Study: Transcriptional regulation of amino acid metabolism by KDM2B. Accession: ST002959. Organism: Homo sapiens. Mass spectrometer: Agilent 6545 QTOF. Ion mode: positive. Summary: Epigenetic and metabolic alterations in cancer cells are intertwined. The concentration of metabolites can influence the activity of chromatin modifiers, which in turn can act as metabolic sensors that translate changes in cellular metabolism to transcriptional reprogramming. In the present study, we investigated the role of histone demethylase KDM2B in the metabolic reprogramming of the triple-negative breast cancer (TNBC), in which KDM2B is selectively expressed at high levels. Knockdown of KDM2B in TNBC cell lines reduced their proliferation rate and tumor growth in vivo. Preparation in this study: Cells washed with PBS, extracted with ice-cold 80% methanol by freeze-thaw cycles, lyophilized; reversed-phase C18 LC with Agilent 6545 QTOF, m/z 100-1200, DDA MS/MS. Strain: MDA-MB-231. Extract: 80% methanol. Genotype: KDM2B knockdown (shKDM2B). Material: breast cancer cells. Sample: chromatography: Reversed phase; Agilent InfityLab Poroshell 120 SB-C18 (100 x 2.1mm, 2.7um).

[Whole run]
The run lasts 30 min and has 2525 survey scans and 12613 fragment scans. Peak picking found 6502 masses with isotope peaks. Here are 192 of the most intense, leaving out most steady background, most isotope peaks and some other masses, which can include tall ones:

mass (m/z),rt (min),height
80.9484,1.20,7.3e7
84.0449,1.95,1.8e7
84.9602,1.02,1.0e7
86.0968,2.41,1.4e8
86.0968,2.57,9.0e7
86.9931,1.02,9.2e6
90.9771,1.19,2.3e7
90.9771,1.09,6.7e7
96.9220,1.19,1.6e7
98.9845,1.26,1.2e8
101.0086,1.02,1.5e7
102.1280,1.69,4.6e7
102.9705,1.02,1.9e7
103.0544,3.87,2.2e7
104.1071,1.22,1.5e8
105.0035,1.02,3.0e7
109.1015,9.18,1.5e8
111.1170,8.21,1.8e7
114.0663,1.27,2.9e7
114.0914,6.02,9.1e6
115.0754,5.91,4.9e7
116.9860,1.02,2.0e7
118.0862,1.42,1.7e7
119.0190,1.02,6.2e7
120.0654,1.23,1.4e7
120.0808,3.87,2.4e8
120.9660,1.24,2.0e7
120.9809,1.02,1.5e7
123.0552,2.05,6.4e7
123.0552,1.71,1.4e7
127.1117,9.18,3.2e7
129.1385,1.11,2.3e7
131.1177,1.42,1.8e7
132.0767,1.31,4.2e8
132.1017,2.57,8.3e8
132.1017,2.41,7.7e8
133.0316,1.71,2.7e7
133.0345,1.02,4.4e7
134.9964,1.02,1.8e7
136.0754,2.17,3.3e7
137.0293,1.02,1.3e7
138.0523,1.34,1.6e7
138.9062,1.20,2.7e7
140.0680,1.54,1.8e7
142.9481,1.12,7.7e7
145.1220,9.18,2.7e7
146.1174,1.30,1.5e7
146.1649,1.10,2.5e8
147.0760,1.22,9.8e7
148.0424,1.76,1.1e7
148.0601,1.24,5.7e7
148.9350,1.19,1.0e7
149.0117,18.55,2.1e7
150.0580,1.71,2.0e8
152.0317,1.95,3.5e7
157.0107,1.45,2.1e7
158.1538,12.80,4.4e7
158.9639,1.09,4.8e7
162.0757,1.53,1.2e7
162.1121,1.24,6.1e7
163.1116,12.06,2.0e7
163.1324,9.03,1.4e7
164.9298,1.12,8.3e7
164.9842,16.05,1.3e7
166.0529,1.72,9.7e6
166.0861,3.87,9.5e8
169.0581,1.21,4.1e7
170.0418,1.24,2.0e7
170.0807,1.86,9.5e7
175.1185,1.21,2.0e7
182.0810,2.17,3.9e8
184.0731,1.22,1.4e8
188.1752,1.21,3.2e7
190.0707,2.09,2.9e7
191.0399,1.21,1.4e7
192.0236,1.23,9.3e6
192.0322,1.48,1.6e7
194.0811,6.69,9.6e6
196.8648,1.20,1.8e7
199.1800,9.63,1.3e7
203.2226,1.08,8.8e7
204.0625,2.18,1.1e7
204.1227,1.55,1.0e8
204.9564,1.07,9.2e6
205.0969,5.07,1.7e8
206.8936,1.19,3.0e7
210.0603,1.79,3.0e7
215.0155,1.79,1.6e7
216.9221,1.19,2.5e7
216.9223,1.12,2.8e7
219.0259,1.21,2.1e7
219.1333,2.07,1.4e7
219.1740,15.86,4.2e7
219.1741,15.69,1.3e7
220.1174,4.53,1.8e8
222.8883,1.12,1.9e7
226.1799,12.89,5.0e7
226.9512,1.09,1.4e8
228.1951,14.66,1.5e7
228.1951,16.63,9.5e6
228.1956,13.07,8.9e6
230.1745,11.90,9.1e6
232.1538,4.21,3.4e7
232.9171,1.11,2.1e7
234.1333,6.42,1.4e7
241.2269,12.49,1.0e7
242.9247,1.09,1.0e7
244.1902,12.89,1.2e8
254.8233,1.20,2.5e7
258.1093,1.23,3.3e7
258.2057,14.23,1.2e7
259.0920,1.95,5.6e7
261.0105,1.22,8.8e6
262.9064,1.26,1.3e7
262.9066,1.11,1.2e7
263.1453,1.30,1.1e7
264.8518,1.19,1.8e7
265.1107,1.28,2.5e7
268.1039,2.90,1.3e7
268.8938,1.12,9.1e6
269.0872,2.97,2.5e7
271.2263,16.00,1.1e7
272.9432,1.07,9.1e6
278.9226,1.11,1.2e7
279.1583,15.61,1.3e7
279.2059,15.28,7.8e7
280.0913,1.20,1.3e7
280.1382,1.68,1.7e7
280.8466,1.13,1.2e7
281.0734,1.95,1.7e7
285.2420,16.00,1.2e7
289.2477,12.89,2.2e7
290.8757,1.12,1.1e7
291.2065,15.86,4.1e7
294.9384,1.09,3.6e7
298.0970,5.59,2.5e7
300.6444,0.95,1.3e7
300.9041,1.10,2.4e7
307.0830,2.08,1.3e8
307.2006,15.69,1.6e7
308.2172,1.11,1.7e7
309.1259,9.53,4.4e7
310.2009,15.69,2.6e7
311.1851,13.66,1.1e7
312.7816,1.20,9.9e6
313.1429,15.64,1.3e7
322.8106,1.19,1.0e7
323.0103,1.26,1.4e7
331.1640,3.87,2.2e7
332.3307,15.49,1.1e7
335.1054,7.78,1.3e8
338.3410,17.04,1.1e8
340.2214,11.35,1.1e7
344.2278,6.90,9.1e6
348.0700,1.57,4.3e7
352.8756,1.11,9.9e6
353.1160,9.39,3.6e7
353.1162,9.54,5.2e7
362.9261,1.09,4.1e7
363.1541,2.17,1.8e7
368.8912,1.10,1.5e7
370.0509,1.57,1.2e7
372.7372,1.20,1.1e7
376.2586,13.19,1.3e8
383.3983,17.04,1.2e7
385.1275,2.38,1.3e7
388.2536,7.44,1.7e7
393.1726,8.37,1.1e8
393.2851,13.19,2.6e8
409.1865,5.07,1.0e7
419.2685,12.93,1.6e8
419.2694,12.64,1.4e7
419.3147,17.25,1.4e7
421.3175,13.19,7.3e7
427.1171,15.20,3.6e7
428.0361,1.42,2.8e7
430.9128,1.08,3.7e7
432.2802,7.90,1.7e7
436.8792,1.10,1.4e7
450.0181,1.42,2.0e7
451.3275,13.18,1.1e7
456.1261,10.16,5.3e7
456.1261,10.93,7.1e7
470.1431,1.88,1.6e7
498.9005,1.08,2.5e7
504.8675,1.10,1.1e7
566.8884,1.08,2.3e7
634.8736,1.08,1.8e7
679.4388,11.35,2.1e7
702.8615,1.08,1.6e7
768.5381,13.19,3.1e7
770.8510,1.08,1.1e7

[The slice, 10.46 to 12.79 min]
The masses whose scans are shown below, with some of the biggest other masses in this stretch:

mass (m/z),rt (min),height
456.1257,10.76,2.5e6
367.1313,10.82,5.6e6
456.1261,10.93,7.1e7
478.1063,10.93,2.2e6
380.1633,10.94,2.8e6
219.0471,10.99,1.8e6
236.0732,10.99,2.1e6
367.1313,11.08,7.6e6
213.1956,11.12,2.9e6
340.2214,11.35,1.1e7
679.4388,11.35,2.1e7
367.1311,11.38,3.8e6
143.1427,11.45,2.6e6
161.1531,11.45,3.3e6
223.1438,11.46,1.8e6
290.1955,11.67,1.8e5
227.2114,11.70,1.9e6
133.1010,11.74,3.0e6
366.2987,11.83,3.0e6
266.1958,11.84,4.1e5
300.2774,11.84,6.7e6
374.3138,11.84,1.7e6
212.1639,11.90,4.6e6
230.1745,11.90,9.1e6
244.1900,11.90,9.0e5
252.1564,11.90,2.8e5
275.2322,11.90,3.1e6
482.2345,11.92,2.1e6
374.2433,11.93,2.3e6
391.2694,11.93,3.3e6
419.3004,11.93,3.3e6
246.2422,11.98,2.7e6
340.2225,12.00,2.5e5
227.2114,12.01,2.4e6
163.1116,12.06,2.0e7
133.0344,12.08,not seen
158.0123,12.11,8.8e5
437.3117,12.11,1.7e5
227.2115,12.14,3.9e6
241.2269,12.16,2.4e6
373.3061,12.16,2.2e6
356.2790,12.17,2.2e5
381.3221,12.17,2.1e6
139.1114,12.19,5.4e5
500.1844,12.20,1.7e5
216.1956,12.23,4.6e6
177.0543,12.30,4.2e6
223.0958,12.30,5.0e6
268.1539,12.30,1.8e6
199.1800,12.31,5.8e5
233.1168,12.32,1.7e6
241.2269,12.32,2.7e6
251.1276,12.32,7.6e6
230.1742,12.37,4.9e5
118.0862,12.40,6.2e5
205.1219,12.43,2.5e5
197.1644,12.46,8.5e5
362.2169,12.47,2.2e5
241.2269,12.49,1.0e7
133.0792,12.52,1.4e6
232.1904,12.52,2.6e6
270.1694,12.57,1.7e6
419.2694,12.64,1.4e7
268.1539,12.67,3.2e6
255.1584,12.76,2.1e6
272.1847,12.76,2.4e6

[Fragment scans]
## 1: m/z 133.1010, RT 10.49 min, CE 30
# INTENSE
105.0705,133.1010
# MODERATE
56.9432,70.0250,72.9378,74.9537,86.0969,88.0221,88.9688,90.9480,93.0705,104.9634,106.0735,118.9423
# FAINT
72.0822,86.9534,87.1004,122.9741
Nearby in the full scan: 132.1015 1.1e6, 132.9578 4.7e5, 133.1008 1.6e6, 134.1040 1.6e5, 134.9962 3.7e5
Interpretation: Ion formula C10H13+; adduct and structure open.
Annotated peaks: 133.1010 precursor; 105.0705 C8H9+; 93.0705 C7H9+

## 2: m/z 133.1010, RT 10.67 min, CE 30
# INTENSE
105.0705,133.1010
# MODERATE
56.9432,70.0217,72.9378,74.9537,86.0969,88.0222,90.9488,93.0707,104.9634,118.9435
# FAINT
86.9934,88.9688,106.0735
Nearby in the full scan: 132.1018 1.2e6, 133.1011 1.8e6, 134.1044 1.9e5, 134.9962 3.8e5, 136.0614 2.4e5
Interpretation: Ion formula C10H13+; adduct and structure open.
Annotated peaks: 133.1010 precursor; 105.0705 C8H9+; 93.0707 C7H9+

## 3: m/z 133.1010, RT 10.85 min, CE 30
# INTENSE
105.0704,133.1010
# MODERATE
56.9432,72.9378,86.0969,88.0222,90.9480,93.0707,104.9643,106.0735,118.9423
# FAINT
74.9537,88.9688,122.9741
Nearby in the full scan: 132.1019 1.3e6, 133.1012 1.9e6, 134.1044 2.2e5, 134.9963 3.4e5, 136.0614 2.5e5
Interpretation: Ion formula C10H13+; adduct and structure open.
Annotated peaks: 133.1010 precursor; 105.0704 C8H9+; 93.0707 C7H9+

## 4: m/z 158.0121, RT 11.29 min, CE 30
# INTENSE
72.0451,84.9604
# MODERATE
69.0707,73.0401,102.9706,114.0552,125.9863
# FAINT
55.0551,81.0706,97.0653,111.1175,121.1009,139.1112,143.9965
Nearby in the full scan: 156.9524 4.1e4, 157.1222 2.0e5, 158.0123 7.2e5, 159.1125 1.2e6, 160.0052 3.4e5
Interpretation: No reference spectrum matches. No formula scored well.

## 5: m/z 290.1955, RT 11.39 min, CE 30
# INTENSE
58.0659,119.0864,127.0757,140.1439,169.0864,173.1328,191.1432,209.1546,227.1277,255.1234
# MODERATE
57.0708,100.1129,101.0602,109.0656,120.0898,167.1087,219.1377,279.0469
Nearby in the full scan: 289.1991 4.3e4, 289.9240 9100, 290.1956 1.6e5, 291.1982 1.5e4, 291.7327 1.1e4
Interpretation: Ion formula C14H28NO5+; adduct and structure open.
Annotated peaks: 227.1277 C12H19O4+; 219.1377 C14H19O2+; 209.1546 C13H21O2+; 191.1432 C13H19O+; 173.1328 C13H17+; 127.0757 C7H11O2+; 119.0864 C9H11+; 109.0656 C7H9O+; 101.0602 C5H9O2+; 57.0708 C4H9+

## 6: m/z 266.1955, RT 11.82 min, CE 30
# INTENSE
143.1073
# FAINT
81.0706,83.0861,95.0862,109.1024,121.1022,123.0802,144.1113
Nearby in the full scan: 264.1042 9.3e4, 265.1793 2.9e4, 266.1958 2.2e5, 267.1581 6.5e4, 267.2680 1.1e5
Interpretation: Ion C12H28NO5+, likely [M+NH4]+ of C12H24O5; structure open. Class: Fatty Acyls.
Annotated peaks: 143.1073 C8H15O2+
Candidates for C12H24O5 [M+NH4]+, with the chance of each: 2-[2-(2-hydroxyethoxy)ethoxy]ethyl hexanoate, CCCCCC(=O)OCCOCCOCCO, p=45%; none of these, p=55%

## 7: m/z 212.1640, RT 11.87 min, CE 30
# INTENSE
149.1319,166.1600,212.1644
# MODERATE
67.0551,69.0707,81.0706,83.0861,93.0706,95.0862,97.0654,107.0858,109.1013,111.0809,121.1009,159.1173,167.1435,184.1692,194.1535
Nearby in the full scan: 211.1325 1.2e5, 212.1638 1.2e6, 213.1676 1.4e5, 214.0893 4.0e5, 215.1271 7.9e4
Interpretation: Ion formula C12H22NO2+; adduct and structure open.
Annotated peaks: 212.1644 precursor; 184.1692 C11H22NO+; 167.1435 C11H19O+; 166.1600 C11H20N+; 159.1173 C12H15+; 121.1009 C9H13+; 111.0809 C7H11O+; 109.1013 C8H13+; 107.0858 C8H11+; 97.0654 C6H9O+; 95.0862 C7H11+; 93.0706 C7H9+; 83.0861 C6H11+; 81.0706 C6H9+; 69.0707 C5H9+; 67.0551 C5H7+
Candidates, with the chance of each: azacyclotridecane-2,13-dione, O=C1CCCCCCCCCCC(=O)N1 as [M+H]+, p=16%; 12-amino-12-oxododecanoic acid, NC(=O)CCCCCCCCCCC(=O)O as [M+H-H2O]+ (in silico), p=9%; none of these, p=75%

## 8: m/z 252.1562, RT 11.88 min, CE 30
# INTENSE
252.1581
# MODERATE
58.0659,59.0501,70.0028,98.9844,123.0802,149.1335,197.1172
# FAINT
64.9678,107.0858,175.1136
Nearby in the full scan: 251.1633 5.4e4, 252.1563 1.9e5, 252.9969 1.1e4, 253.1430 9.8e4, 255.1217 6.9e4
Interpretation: Ion formula C12H23NNaO3+; adduct and structure open. Another ion of the same compound would help confirm this.
Annotated peaks: 252.1581 precursor; 197.1172 C11H17O3+; 149.1335 C11H17+; 123.0802 C8H11O+; 107.0858 C8H11+; 59.0501 C3H7O+; 58.0659 C3H8N+

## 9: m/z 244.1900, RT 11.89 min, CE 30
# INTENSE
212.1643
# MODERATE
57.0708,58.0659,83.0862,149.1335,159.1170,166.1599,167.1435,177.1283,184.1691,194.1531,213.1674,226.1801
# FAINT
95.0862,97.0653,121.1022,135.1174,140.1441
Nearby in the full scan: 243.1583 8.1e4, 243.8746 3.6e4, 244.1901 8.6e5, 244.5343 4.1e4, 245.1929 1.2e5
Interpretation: Ion C13H26NO3+, likely [M+H]+ of C13H25NO3; structure open.
Annotated peaks: 226.1801 C13H24NO2+; 212.1643 C12H22NO2+; 177.1283 C12H17O+; 167.1435 C11H19O+; 166.1599 C11H20N+; 159.1170 C12H15+; 149.1335 C11H17+; 140.1441 C9H18N+; 95.0862 C7H11+; 83.0862 C6H11+; 58.0659 C3H8N+; 57.0708 C4H9+

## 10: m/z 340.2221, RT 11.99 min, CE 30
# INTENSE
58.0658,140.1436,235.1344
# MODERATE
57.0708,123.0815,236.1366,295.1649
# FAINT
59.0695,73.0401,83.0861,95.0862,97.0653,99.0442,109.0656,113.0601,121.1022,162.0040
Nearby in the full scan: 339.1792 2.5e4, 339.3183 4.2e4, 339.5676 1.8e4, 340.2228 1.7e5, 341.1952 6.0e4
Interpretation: Best formula C17H29N3O4 as [M+H]+; not identified further.
Annotated peaks: 235.1344 C14H19O3+; 140.1436 C9H18N+; 123.0815 C8H11O+; 113.0601 C6H9O2+; 73.0401 C2H5N2O+; 58.0658 C3H8N+; 57.0708 C4H9+

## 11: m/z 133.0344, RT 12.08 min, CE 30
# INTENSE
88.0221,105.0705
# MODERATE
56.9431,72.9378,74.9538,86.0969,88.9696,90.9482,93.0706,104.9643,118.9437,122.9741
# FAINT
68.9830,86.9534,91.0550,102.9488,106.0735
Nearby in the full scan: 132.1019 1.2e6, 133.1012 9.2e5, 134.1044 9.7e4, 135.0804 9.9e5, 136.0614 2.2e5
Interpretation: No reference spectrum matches. No formula scored well.

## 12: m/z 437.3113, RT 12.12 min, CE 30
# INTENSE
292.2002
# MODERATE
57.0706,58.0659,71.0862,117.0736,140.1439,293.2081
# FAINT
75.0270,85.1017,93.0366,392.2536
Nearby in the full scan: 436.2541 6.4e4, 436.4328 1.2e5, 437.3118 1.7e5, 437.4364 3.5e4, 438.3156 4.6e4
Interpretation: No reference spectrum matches. No formula scored well. By mass alone: 140.1439 C9H18N+, 71.0862 C5H11+.

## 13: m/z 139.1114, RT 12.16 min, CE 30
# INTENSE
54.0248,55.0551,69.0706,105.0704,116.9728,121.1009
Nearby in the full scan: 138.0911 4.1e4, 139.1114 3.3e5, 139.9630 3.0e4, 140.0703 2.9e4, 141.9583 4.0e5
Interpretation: Ion C9H15O+, likely [M+H]+ of C9H14O; structure open.
Annotated peaks: 121.1009 C9H13+; 105.0704 C8H9+; 69.0706 C5H9+; 55.0551 C4H7+
Candidates for C9H14O [M+H]+, with the chance of each: 2,4-Nonadienal, CCCCC=CC=CC=O, p=49%; nona-4,5-dien-3-one, CCCC=C=CC(=O)CC, p=4%; none of these, p=47%

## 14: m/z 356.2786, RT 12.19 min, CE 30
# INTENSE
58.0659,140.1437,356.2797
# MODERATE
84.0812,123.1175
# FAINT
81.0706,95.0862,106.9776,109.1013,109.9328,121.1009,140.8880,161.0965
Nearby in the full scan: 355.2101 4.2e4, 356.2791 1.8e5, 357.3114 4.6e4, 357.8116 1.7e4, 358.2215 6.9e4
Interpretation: Ion C20H38NO4+, likely [M+H]+ of C20H37NO4; structure open.
Annotated peaks: 356.2797 precursor; 140.1437 C9H18N+; 123.1175 C9H15+; 84.0812 C5H10N+; 81.0706 C6H9+; 58.0659 C3H8N+
Candidates for C20H37NO4 [M+H]+, with the chance of each: COC(=O)CCCCCCCCC(=O)OC1CC(C)(C)NC(C)(C)C1 (in silico), p=11%; CCC(C)(CC(C)(C)C(=O)OC)C(=O)OC1CC(C)(C)NC(C)(C)C1, p=3%; none of these, p=86%

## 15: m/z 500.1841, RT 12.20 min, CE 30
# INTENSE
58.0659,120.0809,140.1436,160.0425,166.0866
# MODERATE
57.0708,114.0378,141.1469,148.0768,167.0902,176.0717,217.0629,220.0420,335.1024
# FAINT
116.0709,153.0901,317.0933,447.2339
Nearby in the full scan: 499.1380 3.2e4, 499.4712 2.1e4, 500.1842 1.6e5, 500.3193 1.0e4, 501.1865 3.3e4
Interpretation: Ion C25H30N3O6S+, likely [M+H]+ of C25H29N3O6S; structure open. Class: Carboxylic acids and derivatives.
Annotated peaks: 317.0933 C19H13N2O3+; 176.0717 C10H10NO2+; 166.0866 C9H12NO2+; 160.0425 C6H10NO2S+; 148.0768 C9H10NO+; 140.1436 C9H18N+; 120.0809 C8H10N+; 114.0378 C5H8NS+; 58.0659 C3H8N+; 57.0708 C4H9+
Candidates for C25H29N3O6S [M+H]+, with the chance of each: CC1(C)SC(C(NC(=O)Cc2ccccc2)C(=O)NC(Cc2ccccc2)C(=O)O)NC1C(=O)O (in silico), p=23%; none of these, p=77%

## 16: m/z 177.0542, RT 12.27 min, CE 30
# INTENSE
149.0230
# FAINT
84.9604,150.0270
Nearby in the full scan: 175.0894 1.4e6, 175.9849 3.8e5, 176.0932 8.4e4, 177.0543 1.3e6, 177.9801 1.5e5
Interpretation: Ion formula C10H9O3+; adduct and structure open. Possibly formed in the source.
Annotated peaks: 149.0230 C8H5O3+

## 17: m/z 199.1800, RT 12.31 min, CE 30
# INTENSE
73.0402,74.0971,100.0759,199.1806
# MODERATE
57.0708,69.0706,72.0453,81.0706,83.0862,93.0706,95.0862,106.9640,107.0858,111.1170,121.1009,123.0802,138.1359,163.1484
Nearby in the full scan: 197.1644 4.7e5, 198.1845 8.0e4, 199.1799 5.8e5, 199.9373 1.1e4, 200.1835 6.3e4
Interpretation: Ion C11H23N2O+, likely [M+H]+ of C11H22N2O; structure open.
Annotated peaks: 199.1806 precursor; 121.1009 C9H13+; 111.1170 C8H15+; 107.0858 C8H11+; 100.0759 C5H10NO+; 95.0862 C7H11+; 93.0706 C7H9+; 83.0862 C6H11+; 81.0706 C6H9+; 74.0971 C4H12N+; 73.0402 C2H5N2O+; 72.0453 C3H6NO+; 69.0706 C5H9+; 57.0708 C4H9+
Candidates for C11H22N2O [M+H]+, with the chance of each: 3-cyclohexyl-1,1-diethylurea, CCN(CC)C(=O)NC1CCCCC1, p=10%; none of these, p=90%

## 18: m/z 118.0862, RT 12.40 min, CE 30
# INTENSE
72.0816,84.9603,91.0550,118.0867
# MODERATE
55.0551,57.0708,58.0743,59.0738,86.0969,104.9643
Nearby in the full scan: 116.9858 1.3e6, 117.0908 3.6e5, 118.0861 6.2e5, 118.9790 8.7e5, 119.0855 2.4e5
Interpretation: Ion formula C5H12NO2+; adduct and structure open. Class: Carboxylic acids and derivatives.
Annotated peaks: 118.0867 precursor; 72.0816 C4H10N+; 57.0708 C4H9+; 55.0551 C4H7+

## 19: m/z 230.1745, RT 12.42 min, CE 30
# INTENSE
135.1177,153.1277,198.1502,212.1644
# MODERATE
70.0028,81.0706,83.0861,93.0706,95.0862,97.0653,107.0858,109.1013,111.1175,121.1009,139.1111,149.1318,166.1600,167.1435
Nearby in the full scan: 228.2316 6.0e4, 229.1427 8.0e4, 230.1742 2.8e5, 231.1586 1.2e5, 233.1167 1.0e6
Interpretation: Ion formula C12H24NO3+; adduct and structure open.
Annotated peaks: 212.1644 C12H22NO2+; 198.1502 C11H20NO2+; 167.1435 C11H19O+; 166.1600 C11H20N+; 153.1277 C10H17O+; 135.1177 C10H15+; 121.1009 C9H13+; 111.1175 C8H15+; 109.1013 C8H13+; 107.0858 C8H11+; 97.0653 C6H9O+; 95.0862 C7H11+; 93.0706 C7H9+; 83.0861 C6H11+; 81.0706 C6H9+

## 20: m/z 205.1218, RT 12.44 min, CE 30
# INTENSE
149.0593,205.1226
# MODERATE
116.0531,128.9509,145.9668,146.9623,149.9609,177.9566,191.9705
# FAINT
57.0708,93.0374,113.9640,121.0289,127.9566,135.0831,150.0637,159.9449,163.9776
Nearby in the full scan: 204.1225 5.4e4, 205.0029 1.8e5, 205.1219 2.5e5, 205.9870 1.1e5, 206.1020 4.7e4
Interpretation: Ion formula probably C13H17O2+.
Annotated peaks: 205.1226 precursor; 149.0593 C9H9O2+; 121.0289 C7H5O2+; 57.0708 C4H9+
Candidates for C13H16O2 [M+H]+, with the chance of each: 1-[4-hydroxy-3-(3-methylbut-2-enyl)phenyl]ethanone, CC(=O)c1ccc(O)c(CC=C(C)C)c1, p=19%; none of these, p=81%

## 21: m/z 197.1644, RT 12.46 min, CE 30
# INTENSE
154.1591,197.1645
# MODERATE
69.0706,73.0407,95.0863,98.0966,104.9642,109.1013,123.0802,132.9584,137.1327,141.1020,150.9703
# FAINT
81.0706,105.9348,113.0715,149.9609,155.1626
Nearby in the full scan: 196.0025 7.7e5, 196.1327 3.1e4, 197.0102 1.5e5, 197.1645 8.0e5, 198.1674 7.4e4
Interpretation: Ion C11H21N2O+, likely [M+H]+ of C11H20N2O; structure open.
Annotated peaks: 197.1645 precursor; 154.1591 C10H20N+; 141.1020 C7H13N2O+; 137.1327 C10H17+; 123.0802 C8H11O+; 113.0715 C5H9N2O+; 109.1013 C8H13+; 98.0966 C6H12N+; 95.0863 C7H11+; 81.0706 C6H9+; 73.0407 C2H5N2O+; 69.0706 C5H9+

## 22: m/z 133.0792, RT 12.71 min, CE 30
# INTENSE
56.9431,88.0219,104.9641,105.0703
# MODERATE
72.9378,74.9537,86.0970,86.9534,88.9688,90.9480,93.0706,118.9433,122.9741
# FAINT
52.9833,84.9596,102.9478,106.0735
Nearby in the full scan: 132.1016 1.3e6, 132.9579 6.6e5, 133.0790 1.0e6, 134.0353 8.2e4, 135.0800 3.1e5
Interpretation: Ion formula probably C5H13N2S+. Some main peaks are unassigned, so the spectrum may be mixed.

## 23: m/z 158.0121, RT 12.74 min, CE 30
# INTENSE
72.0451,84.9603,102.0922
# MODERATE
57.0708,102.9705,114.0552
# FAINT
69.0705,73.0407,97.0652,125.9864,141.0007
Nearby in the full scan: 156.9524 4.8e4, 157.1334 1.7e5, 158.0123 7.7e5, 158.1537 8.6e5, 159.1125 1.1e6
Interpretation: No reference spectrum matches. No formula scored well. The spectrum may be mixed.

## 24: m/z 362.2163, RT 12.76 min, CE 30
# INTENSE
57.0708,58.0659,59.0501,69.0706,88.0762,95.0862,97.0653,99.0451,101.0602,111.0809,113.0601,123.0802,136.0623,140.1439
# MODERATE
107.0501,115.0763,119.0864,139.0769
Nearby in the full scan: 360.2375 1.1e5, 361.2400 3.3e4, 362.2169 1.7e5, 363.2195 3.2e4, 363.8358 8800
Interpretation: Ion formula probably C17H32NO7+.
Annotated peaks: 123.0802 C8H11O+; 119.0864 C9H11+; 115.0763 C6H11O2+; 113.0601 C6H9O2+; 111.0809 C7H11O+; 107.0501 C7H7O+; 101.0602 C5H9O2+; 99.0451 C5H7O2+; 97.0653 C6H9O+; 95.0862 C7H11+; 69.0706 C5H9+; 59.0501 C3H7O+; 57.0708 C4H9+

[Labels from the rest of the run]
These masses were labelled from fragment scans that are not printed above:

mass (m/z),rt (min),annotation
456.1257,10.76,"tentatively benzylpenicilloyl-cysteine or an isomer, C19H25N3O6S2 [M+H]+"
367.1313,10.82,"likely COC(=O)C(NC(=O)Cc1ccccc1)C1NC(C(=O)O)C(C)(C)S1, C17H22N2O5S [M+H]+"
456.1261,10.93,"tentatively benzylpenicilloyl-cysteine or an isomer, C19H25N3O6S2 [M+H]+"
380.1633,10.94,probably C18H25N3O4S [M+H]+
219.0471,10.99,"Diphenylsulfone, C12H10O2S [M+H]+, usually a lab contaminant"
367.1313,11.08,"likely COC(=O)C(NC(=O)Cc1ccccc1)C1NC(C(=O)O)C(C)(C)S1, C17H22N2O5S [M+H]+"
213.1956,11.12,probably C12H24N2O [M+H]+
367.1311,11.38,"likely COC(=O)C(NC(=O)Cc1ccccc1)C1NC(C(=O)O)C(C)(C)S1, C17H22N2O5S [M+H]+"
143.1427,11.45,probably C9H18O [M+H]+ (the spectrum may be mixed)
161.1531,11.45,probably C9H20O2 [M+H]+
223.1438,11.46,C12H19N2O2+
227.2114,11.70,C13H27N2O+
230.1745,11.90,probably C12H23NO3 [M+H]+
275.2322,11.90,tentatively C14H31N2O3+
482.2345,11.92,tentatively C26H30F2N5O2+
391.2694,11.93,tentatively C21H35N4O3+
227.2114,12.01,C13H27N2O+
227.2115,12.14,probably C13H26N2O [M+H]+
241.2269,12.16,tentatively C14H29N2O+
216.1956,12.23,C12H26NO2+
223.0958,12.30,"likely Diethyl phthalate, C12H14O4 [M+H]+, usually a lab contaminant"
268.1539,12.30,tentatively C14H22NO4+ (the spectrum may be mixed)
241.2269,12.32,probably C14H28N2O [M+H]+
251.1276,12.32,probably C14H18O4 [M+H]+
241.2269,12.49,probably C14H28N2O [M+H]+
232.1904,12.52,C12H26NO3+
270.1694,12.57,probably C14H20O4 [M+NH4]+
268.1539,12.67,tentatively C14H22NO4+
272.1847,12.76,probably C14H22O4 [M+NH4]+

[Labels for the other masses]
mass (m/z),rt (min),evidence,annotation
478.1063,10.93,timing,probably [M+Na]+ of the molecule that gives 456.1261 (tentatively benzylpenicilloyl-cysteine or an isomer)
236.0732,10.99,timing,"probably [M+NH4]+ of the molecule that gives 219.0471 (Diphenylsulfone), usually a lab contaminant"
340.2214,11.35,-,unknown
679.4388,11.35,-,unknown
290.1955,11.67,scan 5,C14H28NO5+
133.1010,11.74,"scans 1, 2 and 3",C10H13+
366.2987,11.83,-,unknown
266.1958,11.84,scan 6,probably C12H24O5 [M+NH4]+
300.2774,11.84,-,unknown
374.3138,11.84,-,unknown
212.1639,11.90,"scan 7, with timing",probably [M+H-H2O]+ of the molecule that gives 230.1745 (C12H23NO3)
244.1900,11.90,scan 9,probably C13H25NO3 [M+H]+
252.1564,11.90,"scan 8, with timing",probably [M+Na]+ of the molecule that gives 230.1745 (C12H23NO3)
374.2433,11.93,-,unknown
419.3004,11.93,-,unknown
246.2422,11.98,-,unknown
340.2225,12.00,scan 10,probably C17H29N3O4 [M+H]+
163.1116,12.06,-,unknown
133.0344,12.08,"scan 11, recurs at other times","unknown (perhaps background, or a peak's tail)"
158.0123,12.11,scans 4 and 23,unknown
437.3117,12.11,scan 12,unknown
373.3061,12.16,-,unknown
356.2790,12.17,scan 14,probably C20H37NO4 [M+H]+
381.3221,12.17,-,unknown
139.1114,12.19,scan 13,probably C9H14O [M+H]+
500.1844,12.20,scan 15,probably C25H29N3O6S [M+H]+
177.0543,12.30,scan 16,probably C10H9O3+
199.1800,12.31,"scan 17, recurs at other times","probably C11H22N2O [M+H]+ (perhaps background, or a peak's tail)"
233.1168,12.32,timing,probably [M+H-H2O]+ of the molecule that gives 251.1276 (C14H18O4)
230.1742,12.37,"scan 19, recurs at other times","C12H24NO3+ (perhaps background, or a peak's tail)"
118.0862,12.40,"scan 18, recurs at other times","C5H12NO2+ (perhaps background, or a peak's tail)"
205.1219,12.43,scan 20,tentatively C13H17O2+
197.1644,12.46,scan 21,probably C11H20N2O [M+H]+
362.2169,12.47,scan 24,tentatively C17H32NO7+
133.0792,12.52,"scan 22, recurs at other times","tentatively C5H13N2S+ (the spectrum may be mixed) (perhaps background, or a peak's tail)"
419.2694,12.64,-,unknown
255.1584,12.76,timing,probably [M+H]+ of the molecule that gives 272.1847 (C14H22O4)

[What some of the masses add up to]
- At 10.93 min, 2 masses probably come from one molecule, tentatively benzylpenicilloyl-cysteine or an isomer (C19H25N3O6S2): 456.1261 [M+H]+ and 478.1063 [M+Na]+.
- At 10.99 min, 2 masses probably come from one molecule, Diphenylsulfone (C12H10O2S), usually a lab contaminant: 219.0471 [M+H]+ and 236.0732 [M+NH4]+.
- At 11.90 min, 3 masses probably come from one molecule, C12H23NO3: 230.1745 [M+H]+, 252.1564 [M+Na]+ and 212.1639 [M+H-H2O]+.
- At 12.32 min, 2 masses probably come from one molecule, C14H18O4: 251.1276 [M+H]+ and 233.1168 [M+H-H2O]+.
- At 12.76 min, 2 masses probably come from one molecule, C14H22O4: 272.1847 [M+NH4]+ and 255.1584 [M+H]+.